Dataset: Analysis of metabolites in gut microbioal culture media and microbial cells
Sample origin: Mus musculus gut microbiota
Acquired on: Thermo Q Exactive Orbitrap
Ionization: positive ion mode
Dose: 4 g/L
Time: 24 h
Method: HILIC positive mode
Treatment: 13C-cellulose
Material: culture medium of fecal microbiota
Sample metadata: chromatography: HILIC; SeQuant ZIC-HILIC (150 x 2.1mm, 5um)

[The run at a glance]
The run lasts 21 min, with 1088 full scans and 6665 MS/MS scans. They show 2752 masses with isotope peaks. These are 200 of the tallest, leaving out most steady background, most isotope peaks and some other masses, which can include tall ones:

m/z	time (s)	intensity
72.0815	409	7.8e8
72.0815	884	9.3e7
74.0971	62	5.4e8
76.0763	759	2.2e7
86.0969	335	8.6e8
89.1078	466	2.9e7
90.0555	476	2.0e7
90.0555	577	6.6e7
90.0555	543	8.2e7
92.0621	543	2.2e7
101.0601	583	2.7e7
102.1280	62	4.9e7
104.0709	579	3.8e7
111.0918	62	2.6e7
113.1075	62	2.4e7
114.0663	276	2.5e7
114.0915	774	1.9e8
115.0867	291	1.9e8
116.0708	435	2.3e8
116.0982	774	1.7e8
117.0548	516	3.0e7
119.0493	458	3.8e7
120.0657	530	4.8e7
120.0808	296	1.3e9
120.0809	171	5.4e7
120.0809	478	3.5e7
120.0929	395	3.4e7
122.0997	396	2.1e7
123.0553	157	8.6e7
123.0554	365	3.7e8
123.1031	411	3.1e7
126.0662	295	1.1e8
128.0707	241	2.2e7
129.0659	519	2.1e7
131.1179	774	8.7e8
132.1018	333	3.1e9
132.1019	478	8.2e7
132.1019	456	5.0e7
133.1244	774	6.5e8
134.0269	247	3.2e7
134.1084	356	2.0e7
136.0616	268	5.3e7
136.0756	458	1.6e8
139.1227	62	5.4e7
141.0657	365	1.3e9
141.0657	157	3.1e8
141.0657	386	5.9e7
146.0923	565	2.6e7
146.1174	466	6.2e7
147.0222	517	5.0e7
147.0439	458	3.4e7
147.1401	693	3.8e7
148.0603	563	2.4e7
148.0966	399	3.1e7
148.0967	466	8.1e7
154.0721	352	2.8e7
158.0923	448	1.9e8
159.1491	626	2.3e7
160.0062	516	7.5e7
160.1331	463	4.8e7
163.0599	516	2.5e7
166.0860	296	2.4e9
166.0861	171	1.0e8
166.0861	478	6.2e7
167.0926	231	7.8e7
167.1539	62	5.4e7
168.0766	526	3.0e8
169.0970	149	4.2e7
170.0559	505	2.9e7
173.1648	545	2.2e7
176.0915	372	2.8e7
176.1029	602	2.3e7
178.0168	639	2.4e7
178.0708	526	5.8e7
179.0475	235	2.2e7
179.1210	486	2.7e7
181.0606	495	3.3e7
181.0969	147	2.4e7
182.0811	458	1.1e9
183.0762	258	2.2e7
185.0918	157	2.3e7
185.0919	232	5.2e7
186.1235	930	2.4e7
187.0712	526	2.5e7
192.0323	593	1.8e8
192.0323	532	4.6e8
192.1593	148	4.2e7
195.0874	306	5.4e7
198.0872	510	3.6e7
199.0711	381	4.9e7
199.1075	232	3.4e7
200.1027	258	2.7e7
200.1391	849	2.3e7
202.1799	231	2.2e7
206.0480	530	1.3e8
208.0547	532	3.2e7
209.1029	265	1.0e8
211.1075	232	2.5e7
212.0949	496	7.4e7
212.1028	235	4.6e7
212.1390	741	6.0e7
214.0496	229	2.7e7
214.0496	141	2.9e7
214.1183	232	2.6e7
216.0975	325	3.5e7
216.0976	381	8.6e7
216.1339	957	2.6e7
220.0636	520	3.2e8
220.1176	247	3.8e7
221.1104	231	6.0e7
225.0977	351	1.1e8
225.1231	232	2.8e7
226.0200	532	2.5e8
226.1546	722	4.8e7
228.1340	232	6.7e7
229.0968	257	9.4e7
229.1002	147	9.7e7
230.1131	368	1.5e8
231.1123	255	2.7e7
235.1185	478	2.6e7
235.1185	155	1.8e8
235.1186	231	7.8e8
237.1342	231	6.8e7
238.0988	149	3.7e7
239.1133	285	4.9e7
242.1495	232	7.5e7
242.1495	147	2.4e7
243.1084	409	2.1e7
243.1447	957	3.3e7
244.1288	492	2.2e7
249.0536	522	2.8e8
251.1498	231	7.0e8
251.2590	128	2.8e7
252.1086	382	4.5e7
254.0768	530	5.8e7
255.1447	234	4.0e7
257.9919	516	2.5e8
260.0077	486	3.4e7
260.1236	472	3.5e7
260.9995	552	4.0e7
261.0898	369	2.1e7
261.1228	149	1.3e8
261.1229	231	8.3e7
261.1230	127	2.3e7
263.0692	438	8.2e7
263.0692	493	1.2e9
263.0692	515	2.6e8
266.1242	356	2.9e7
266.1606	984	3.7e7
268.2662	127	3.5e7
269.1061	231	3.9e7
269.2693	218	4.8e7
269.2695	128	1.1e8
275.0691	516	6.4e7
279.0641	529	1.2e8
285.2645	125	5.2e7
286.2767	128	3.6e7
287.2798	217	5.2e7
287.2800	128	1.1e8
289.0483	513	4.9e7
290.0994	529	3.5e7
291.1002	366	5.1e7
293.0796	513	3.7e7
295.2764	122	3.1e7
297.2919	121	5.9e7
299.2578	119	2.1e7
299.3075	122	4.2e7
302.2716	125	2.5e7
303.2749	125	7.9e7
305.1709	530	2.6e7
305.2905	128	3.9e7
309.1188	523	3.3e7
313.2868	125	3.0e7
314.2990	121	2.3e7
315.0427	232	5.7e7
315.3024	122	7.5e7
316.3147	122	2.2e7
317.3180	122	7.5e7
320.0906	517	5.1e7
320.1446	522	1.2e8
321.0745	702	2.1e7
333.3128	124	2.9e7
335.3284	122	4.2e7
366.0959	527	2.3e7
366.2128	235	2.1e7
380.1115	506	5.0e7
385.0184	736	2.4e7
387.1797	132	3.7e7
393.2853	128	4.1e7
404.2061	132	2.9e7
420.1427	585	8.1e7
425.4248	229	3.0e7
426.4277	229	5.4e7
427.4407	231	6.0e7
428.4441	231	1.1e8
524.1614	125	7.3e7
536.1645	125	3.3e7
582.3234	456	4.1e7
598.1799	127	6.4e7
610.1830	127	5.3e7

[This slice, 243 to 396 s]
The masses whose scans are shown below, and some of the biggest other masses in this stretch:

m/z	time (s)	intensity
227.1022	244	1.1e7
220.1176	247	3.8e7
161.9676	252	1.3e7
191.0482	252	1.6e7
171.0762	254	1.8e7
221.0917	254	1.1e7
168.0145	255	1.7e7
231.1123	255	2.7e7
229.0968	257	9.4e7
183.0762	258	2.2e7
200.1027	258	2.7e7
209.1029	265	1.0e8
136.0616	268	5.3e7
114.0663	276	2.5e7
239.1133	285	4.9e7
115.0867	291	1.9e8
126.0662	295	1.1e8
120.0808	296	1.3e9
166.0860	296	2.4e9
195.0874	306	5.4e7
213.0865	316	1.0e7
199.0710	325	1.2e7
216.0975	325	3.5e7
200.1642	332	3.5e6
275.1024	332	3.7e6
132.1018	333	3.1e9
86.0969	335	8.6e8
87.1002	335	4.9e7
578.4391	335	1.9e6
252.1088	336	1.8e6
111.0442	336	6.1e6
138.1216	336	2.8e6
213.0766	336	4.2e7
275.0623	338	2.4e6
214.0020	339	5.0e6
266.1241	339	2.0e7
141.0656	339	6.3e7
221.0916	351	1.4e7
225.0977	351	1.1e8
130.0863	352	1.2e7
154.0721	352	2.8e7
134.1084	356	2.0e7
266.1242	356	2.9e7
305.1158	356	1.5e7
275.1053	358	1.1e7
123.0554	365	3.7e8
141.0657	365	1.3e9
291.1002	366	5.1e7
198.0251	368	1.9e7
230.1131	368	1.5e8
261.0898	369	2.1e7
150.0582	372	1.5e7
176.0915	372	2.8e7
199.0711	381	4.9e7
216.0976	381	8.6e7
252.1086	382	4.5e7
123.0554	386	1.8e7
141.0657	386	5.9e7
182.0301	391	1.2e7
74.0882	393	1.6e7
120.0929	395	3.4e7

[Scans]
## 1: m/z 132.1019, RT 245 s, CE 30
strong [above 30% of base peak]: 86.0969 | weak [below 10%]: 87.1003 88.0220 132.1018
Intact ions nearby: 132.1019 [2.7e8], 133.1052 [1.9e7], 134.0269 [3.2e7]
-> Ion C6H14NO2+, likely [M+H]+ of C6H13NO2; structure open. Class: Carboxylic acids and derivatives.
Annotated peaks:
m/z 132.1018 C6H14NO2+ (precursor)
m/z 86.0969 C5H12N+ (loss of CH2O2)
Structure candidates for C6H13NO2 [M+H]+, most likely first:
2-(propylamino)propanoic acid, CCCNC(C)C(=O)O 10%
Leucine, CC(C)CC(N)C(=O)O 9%
none of these 81%

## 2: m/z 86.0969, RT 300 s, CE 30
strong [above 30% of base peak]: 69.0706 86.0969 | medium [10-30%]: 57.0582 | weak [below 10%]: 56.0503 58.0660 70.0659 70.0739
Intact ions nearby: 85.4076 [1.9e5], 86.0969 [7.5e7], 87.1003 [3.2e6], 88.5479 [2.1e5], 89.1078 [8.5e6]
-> This mass peaks at the same time as that of scan 1, whose fragments include this mass, so it may be a piece formed before the scan. Going by this scan only: Precursor loses NH3 to 69.0706. By mass alone: 70.0659 C4H8N+, 69.0706 C5H9+. No confident formula. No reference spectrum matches.

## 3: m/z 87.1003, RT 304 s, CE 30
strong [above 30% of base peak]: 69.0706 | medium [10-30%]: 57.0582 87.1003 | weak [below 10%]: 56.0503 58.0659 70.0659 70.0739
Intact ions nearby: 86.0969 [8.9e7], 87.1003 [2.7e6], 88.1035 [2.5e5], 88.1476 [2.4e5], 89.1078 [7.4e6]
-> No confident formula. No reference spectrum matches.

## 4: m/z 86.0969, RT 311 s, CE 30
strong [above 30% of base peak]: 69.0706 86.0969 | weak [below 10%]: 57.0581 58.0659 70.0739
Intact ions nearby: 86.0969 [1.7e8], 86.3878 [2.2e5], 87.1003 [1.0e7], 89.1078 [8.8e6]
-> This mass peaks at the same time as that of scan 1, whose fragments include this mass, so it may be a piece formed before the scan. From this scan alone: Precursor loses NH3 to 69.0706. By mass alone: 69.0706 C5H9+. No confident formula. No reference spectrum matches.

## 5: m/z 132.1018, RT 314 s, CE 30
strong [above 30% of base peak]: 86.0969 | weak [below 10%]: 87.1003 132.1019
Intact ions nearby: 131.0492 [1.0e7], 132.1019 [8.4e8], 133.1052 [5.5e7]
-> Ion C6H14NO2+, likely [M+H]+ of C6H13NO2; structure open.
Annotated peaks:
m/z 132.1019 C6H14NO2+ (precursor)
m/z 86.0969 C5H12N+ (loss of CH2O2)
Structure candidates for C6H13NO2 [M+H]+, most likely first:
Leucine, CC(C)CC(N)C(=O)O 37%
Isoleucine, CCC(C)C(N)C(=O)O 5%
none of these 58%

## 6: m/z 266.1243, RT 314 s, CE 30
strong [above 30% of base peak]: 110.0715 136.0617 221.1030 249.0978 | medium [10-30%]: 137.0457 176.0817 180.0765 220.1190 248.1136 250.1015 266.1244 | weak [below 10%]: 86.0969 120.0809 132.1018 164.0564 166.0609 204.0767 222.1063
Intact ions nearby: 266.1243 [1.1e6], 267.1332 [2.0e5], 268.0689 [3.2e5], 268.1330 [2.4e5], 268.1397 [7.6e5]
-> Ion C11H16N5O3+, likely [M+H]+ of C11H15N5O3; structure open. Class: Carboxylic acids and derivatives.
Annotated peaks:
m/z 266.1244 C11H16N5O3+ (precursor)
m/z 249.0978 C11H13N4O3+ (loss of NH3)
m/z 248.1136 C11H14N5O2+ (loss of H2O)
m/z 221.1030 C10H13N4O2+ (loss of CH3NO)
m/z 220.1190 C10H14N5O+ (loss of CH2O2)
m/z 204.0767 C10H10N3O2+ (loss of CH6N2O)
m/z 180.0765 C8H10N3O2+ (loss of C3H6N2O)
m/z 176.0817 C9H10N3O+ (loss of C2H6N2O2)
m/z 166.0609 C7H8N3O2+ (loss of C4H8N2O)
m/z 164.0564 C6H6N5O+ (loss of C5H10O2)
m/z 137.0457 C5H5N4O+ (loss of C6H11NO2)
m/z 136.0617 C5H6N5+ (loss of C6H10O3)
m/z 120.0809 C8H10N+ (loss of C3H6N4O3)
m/z 110.0715 C5H8N3+ (loss of C6H8N2O3)
m/z 86.0969 C5H12N+ (loss of C6H4N4O3)
Structure candidates, most likely first:
NC(=O)CCC1NC(=O)C(Cc2cnc[nH]2)NC1=O as [M+H]+ (in silico) 19%
glutaminylhistidine, NC(=O)CCC(N)C(=O)NC(Cc1cnc[nH]1)C(=O)O as [M+H-H2O]+ 4%
none of these 77%

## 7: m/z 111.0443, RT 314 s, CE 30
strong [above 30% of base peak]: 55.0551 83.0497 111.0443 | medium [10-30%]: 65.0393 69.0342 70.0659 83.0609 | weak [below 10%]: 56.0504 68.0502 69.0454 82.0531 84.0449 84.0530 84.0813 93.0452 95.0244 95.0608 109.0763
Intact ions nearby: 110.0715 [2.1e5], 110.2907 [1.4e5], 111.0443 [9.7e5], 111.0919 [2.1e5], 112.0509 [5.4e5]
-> Precursor loses CO to 83.0497, C2H2O to 69.0342, CH2O2 to 65.0393. By mass alone: 95.0244 C4H3N2O+, 83.0497 C5H7O+, 69.0454 C3H5N2+, 69.0342 C4H5O+, 65.0393 C5H5+. No confident formula. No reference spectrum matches.

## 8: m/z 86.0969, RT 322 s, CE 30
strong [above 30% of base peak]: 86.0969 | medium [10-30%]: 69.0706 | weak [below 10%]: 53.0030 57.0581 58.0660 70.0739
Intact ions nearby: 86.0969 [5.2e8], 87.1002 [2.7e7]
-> This mass peaks at the same time as that of scan 1, which has this ion among its fragments, so it may be a piece formed before the scan. From this scan alone: Precursor loses NH3 to 69.0706. By mass alone: 69.0706 C5H9+. No confident formula. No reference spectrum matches.

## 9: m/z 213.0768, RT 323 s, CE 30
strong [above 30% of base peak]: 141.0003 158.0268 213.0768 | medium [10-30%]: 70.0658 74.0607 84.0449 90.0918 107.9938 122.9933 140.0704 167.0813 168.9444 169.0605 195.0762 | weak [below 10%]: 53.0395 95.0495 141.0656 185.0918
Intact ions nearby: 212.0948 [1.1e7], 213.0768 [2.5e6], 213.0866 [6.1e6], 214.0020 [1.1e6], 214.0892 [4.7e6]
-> By mass alone: 95.0495 C6H7O+, 84.0449 C4H6NO+, 74.0607 C3H8NO+, 70.0658 C4H8N+. No confident formula. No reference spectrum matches. The spectrum may be mixed.

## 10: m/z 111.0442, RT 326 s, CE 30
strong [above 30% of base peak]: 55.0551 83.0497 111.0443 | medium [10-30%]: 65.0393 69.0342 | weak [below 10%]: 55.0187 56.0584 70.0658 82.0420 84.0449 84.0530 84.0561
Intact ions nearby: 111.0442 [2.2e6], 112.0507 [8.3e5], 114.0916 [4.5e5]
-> Best ion formula, uncertain: C6H7O2+. This spectrum alone may not be enough to confirm it.
Annotated peaks:
m/z 111.0443 C6H7O2+ (precursor)
m/z 83.0497 C5H7O+ (loss of CO)
m/z 69.0342 C4H5O+ (loss of C2H2O)
m/z 65.0393 C5H5+ (loss of CH2O2)
m/z 55.0551 C4H7+ (loss of C2O2)
m/z 55.0187 C3H3O+ (loss of C3H4O)
Structure candidates for C6H6O2 [M+H]+, most likely first:
2-Furanacetaldehyde, O=CCc1ccco1 25%
Hydroquinone, Oc1ccc(O)cc1 3%
Resorcinol, Oc1cccc(O)c1 3%
none of these 69%

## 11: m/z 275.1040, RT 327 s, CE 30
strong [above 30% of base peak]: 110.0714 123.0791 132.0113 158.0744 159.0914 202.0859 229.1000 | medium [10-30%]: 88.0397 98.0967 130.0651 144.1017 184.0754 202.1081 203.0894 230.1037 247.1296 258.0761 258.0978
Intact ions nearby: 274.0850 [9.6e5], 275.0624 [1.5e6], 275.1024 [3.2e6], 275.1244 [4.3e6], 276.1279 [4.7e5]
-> Precursor loses CH2O2 to 229.1000. By mass alone: 159.0914 C10H11N2+, 130.0651 C9H8N+, 110.0714 C5H8N3+, 88.0397 C3H6NO2+. No confident formula. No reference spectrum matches. The spectrum may be mixed.

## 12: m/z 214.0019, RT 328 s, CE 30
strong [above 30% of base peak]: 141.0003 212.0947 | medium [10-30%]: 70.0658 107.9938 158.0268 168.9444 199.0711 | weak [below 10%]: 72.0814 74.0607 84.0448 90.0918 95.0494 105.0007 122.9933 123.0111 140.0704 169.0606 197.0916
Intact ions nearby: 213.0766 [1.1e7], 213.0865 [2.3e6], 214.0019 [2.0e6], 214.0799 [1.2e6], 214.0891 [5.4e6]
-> Ion C5H12NO2S3+, likely [M+H]+ of C5H11NO2S3; structure open. The spectrum may be mixed.

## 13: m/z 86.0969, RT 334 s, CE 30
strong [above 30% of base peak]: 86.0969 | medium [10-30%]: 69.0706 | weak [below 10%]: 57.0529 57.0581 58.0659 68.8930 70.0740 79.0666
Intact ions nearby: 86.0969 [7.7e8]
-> This mass peaks at the same time as that of scan 1, whose fragments include this mass, so it may be a piece broken off in the ion source. Going by this scan only: Precursor loses NH3 to 69.0706. By mass alone: 69.0706 C5H9+. No confident formula. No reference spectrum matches.

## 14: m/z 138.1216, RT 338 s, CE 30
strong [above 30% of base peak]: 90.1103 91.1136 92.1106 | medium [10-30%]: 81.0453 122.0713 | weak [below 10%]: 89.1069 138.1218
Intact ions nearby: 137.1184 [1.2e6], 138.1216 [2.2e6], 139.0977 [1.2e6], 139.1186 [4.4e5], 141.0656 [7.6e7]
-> By mass alone: 89.1069 C4H13N2+. No confident formula. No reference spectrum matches.

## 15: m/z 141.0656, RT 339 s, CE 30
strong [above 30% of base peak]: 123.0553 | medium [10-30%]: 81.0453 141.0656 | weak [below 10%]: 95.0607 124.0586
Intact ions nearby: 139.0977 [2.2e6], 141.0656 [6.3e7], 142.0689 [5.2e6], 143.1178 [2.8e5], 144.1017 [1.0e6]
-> [M+H]+ of C6H8N2O2; best candidate, uncertain: imidazole propionate, O=C(O)CCc1c[nH]cn1. Class: Azoles.
Annotated peaks:
m/z 141.0656 C6H9N2O2+ (precursor)
m/z 123.0553 C6H7N2O+ (loss of H2O)
m/z 95.0607 C5H7N2+ (loss of CH2O2)
m/z 81.0453 C4H5N2+ (loss of C2H4O2)
Structure candidates for C6H8N2O2 [M+H]+, most likely first:
imidazole propionate, O=C(O)CCc1c[nH]cn1 53%
2-(1,2-dihydropyrazin-2-yl)acetic acid, O=C(O)CC1C=NC=CN1 5%
none of these 42%

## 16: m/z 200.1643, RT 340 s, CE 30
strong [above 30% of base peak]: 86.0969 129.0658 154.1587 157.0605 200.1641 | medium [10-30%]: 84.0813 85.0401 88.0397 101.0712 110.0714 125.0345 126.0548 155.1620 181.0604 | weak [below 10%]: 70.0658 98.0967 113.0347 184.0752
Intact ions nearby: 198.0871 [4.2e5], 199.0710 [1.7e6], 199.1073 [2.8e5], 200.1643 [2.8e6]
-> Ion C11H22NO2+, likely [M+H]+ of C11H21NO2; structure open.

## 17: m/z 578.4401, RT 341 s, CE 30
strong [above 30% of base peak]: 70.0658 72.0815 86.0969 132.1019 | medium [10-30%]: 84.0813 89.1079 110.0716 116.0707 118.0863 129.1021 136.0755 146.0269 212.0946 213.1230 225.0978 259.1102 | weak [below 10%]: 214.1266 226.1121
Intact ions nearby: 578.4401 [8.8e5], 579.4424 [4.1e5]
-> By mass alone: 132.1019 C6H14NO2+, 129.1021 C6H13N2O+, 118.0863 C5H12NO2+, 116.0707 C5H10NO2+, 110.0716 C5H8N3+, 89.1079 C4H13N2+, 86.0969 C5H12N+, 84.0813 C5H10N+, 72.0815 C4H10N+, 70.0658 C4H8N+. No confident formula. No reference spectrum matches.

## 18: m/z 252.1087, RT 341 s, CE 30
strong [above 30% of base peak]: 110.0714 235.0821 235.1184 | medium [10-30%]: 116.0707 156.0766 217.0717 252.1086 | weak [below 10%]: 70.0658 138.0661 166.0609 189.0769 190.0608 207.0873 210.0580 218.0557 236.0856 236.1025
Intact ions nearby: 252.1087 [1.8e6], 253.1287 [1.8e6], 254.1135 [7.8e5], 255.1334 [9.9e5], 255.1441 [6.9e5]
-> Ion C10H14N5O3+, likely [M+H]+ of C10H13N5O3; structure open. Class: Carboxylic acids and derivatives.
Annotated peaks:
m/z 252.1086 C10H14N5O3+ (precursor)
m/z 235.0821 C10H11N4O3+ (loss of NH3)
m/z 217.0717 C10H9N4O2+ (loss of H2O + NH3)
m/z 207.0873 C9H11N4O2+ (loss of CH3NO)
m/z 190.0608 C9H8N3O2+ (loss of CH6N2O)
m/z 156.0766 C6H10N3O2+ (loss of C4H4N2O)
m/z 138.0661 C6H8N3O+ (loss of C4H6N2O2)
m/z 116.0707 C5H10NO2+ (loss of C5H4N4O)
m/z 110.0714 C5H8N3+ (loss of C5H6N2O3)
Structure candidates, most likely first:
NC(=O)CC1NC(=O)C(Cc2cnc[nH]2)NC1=O as [M+H]+ (in silico) 20%
Asparaginyl-Histidine, NC(=O)CC(N)C(=O)NC(Cc1c[nH]cn1)C(=O)O as [M+H-H2O]+ 4%
none of these 76%

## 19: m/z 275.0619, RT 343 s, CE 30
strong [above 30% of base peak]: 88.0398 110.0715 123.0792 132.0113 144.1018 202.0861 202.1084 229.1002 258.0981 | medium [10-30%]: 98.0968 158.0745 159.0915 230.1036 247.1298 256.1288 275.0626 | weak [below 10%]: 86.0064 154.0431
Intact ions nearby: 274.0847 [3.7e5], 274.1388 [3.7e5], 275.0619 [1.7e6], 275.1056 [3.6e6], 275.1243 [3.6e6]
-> Best ion formula, uncertain: C9H15N4O2S2+. The spectrum may be mixed.
Annotated peaks:
m/z 275.0626 C9H15N4O2S2+ (precursor)
m/z 158.0745 C6H12N3S+ (loss of C3H3NO2S)
m/z 154.0431 C6H8N3S+ (loss of C3H7NO2S)
m/z 144.1018 C7H14NO2+ (loss of C2HN3S2)
m/z 132.0113 C4H6NO2S+ (loss of C5H9N3S)
m/z 123.0792 C6H9N3+•
m/z 110.0715 C5H8N3+ (loss of C4H7NO2S2)
m/z 98.0968 C6H12N+ (loss of C3H3N3O2S2)
m/z 88.0398 C3H6NO2+ (loss of C6H9N3S2)
m/z 86.0064 C3H4NS+ (loss of C6H11N3O2S)
Structure candidates for C9H14N4O2S2 [M+H]+, most likely first:
Cc1ncc(CSSCC(N)C(=O)O)c(N)n1 (in silico) 12%
none of these 88%

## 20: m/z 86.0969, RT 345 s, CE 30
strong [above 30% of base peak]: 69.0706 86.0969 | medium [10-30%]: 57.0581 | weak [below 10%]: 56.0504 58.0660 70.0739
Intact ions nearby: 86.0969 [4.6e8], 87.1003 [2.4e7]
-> This mass peaks at the same time as that of scan 1, which has this ion among its fragments, so it may be a piece formed before the scan. Going by this scan only: Precursor loses NH3 to 69.0706. By mass alone: 69.0706 C5H9+. No confident formula. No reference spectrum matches.

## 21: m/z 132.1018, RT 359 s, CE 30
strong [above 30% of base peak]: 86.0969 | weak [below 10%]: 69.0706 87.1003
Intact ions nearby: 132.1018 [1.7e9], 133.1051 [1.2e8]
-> Ion C6H14NO2+, likely [M+H]+ of C6H13NO2; structure open. Class: Carboxylic acids and derivatives.
Annotated peaks:
m/z 86.0969 C5H12N+ (loss of CH2O2)
m/z 69.0706 C5H9+ (loss of CH5NO2)
Structure candidates for C6H13NO2 [M+H]+, most likely first:
Isoleucine, CCC(C)C(N)C(=O)O 35%
none of these 65%

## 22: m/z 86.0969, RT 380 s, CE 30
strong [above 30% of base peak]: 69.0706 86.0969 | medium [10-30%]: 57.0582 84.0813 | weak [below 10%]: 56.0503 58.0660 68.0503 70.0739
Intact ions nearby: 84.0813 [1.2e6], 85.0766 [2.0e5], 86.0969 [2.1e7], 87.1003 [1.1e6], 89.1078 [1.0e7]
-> This mass peaks at the same time as that of scan 1, whose fragments include this mass, so it may be a piece formed before the scan. Without that clue: Precursor loses NH3 to 69.0706. By mass alone: 84.0813 C5H10N+, 69.0706 C5H9+. No confident formula. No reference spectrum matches.

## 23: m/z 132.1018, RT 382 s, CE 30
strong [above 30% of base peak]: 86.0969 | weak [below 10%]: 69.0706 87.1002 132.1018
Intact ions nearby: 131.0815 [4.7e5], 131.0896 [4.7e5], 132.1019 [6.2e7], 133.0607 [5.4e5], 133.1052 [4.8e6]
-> Ion C6H14NO2+, likely [M+H]+ of C6H13NO2; structure open. Class: Carboxylic acids and derivatives.
Annotated peaks:
m/z 132.1018 C6H14NO2+ (precursor)
m/z 86.0969 C5H12N+ (loss of CH2O2)
m/z 69.0706 C5H9+ (loss of CH5NO2)
Structure candidates for C6H13NO2 [M+H]+, most likely first:
Leucine, CC(C)CC(N)C(=O)O 30%
Isoleucine, CCC(C)C(N)C(=O)O 9%
none of these 61%

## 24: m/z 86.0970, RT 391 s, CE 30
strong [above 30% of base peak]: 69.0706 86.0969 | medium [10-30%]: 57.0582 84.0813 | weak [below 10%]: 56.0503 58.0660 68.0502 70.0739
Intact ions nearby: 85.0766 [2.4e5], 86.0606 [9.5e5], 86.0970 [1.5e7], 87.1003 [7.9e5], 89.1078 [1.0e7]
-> This mass peaks at the same time as that of scan 1, which has this ion among its fragments, so it may be a piece formed before the scan. Going by this scan only: Precursor loses NH3 to 69.0706. By mass alone: 84.0813 C5H10N+, 69.0706 C5H9+. No confident formula. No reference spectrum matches.

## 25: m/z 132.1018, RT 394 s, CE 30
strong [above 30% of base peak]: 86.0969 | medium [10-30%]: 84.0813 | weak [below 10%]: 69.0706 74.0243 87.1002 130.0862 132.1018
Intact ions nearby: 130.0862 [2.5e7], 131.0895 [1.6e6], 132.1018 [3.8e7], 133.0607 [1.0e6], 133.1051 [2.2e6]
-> Composition C6H14NO2+; not identified further. Class: Carboxylic acids and derivatives.
Annotated peaks:
m/z 132.1018 C6H14NO2+ (precursor)
m/z 86.0969 C5H12N+ (loss of CH2O2)
m/z 84.0813 C5H10N+ (loss of CH4O2)
m/z 74.0243 C2H4NO2+ (loss of C4H10)
m/z 69.0706 C5H9+ (loss of CH5NO2)

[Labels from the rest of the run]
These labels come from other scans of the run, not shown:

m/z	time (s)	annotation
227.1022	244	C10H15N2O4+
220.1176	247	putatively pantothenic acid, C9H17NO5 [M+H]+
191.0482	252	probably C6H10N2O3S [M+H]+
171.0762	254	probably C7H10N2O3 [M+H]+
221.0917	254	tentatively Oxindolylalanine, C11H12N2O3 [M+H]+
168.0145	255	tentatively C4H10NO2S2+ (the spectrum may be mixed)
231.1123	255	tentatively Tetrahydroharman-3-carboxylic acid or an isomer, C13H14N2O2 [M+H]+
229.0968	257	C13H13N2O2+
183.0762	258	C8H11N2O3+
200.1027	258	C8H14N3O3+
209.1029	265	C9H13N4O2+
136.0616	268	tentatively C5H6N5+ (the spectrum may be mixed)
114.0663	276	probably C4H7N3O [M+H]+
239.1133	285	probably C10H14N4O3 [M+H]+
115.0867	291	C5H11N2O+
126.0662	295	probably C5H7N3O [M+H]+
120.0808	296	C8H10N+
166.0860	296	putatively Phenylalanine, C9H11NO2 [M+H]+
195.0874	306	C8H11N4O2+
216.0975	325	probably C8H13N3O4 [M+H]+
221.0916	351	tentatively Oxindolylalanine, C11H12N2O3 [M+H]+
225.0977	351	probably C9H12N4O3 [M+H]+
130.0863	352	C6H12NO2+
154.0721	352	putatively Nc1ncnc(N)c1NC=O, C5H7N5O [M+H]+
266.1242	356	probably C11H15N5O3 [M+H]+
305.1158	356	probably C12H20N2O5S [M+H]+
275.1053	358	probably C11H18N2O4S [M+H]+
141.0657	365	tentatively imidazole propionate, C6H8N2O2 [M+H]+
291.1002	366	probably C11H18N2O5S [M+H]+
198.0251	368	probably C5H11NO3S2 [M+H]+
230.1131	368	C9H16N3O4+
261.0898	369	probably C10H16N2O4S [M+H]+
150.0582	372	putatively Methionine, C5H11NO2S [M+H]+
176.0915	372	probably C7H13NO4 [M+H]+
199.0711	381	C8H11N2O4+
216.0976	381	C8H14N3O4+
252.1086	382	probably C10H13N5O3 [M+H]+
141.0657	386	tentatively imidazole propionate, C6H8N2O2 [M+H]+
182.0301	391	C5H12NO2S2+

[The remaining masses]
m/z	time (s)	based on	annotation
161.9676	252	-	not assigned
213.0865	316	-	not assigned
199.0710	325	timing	probably [M+H-NH3]+ of the molecule that gives 216.0975 (C8H13N3O4)
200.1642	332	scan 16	probably C11H21NO2 [M+H]+
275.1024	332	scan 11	not assigned
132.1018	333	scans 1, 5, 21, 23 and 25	probably C6H13NO2 [M+H]+
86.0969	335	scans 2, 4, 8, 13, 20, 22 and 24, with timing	probably an in-source fragment of the molecule that gives 132.1018 (C6H13NO2)
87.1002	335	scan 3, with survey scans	probably an isotope peak of 86.0969
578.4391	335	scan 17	not assigned
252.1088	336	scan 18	probably C10H13N5O3 [M+H]+
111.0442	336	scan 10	tentatively C6H7O2+
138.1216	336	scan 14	not assigned
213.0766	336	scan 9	not assigned
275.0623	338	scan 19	tentatively C9H15N4O2S2+ (the spectrum may be mixed)
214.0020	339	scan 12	probably C5H11NO2S3 [M+H]+ (the spectrum may be mixed)
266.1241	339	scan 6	probably C11H15N5O3 [M+H]+
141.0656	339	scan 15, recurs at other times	tentatively imidazole propionate, C6H8N2O2 [M+H]+ (perhaps background, or a peak's tail)
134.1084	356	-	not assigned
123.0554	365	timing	probably [M+H-H2O]+ of the molecule that gives 141.0657 (tentatively imidazole propionate)
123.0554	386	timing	probably [M+H-H2O]+ of the molecule that gives 141.0657 (tentatively imidazole propionate)
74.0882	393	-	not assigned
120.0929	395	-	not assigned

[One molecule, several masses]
- At 325 s, 2 masses probably come from one molecule, C8H13N3O4: 216.0975 [M+H]+ and 199.0710 [M+H-NH3]+.
- At 333 s, 2 masses probably come from one molecule, C6H13NO2: 132.1018 [M+H]+ and 86.0969 fragment.
- At 365 s, 2 masses probably come from one molecule, tentatively imidazole propionate (C6H8N2O2): 141.0657 [M+H]+ and 123.0554 [M+H-H2O]+.
- At 386 s, 2 masses probably come from one molecule, tentatively imidazole propionate (C6H8N2O2): 141.0657 [M+H]+ and 123.0554 [M+H-H2O]+.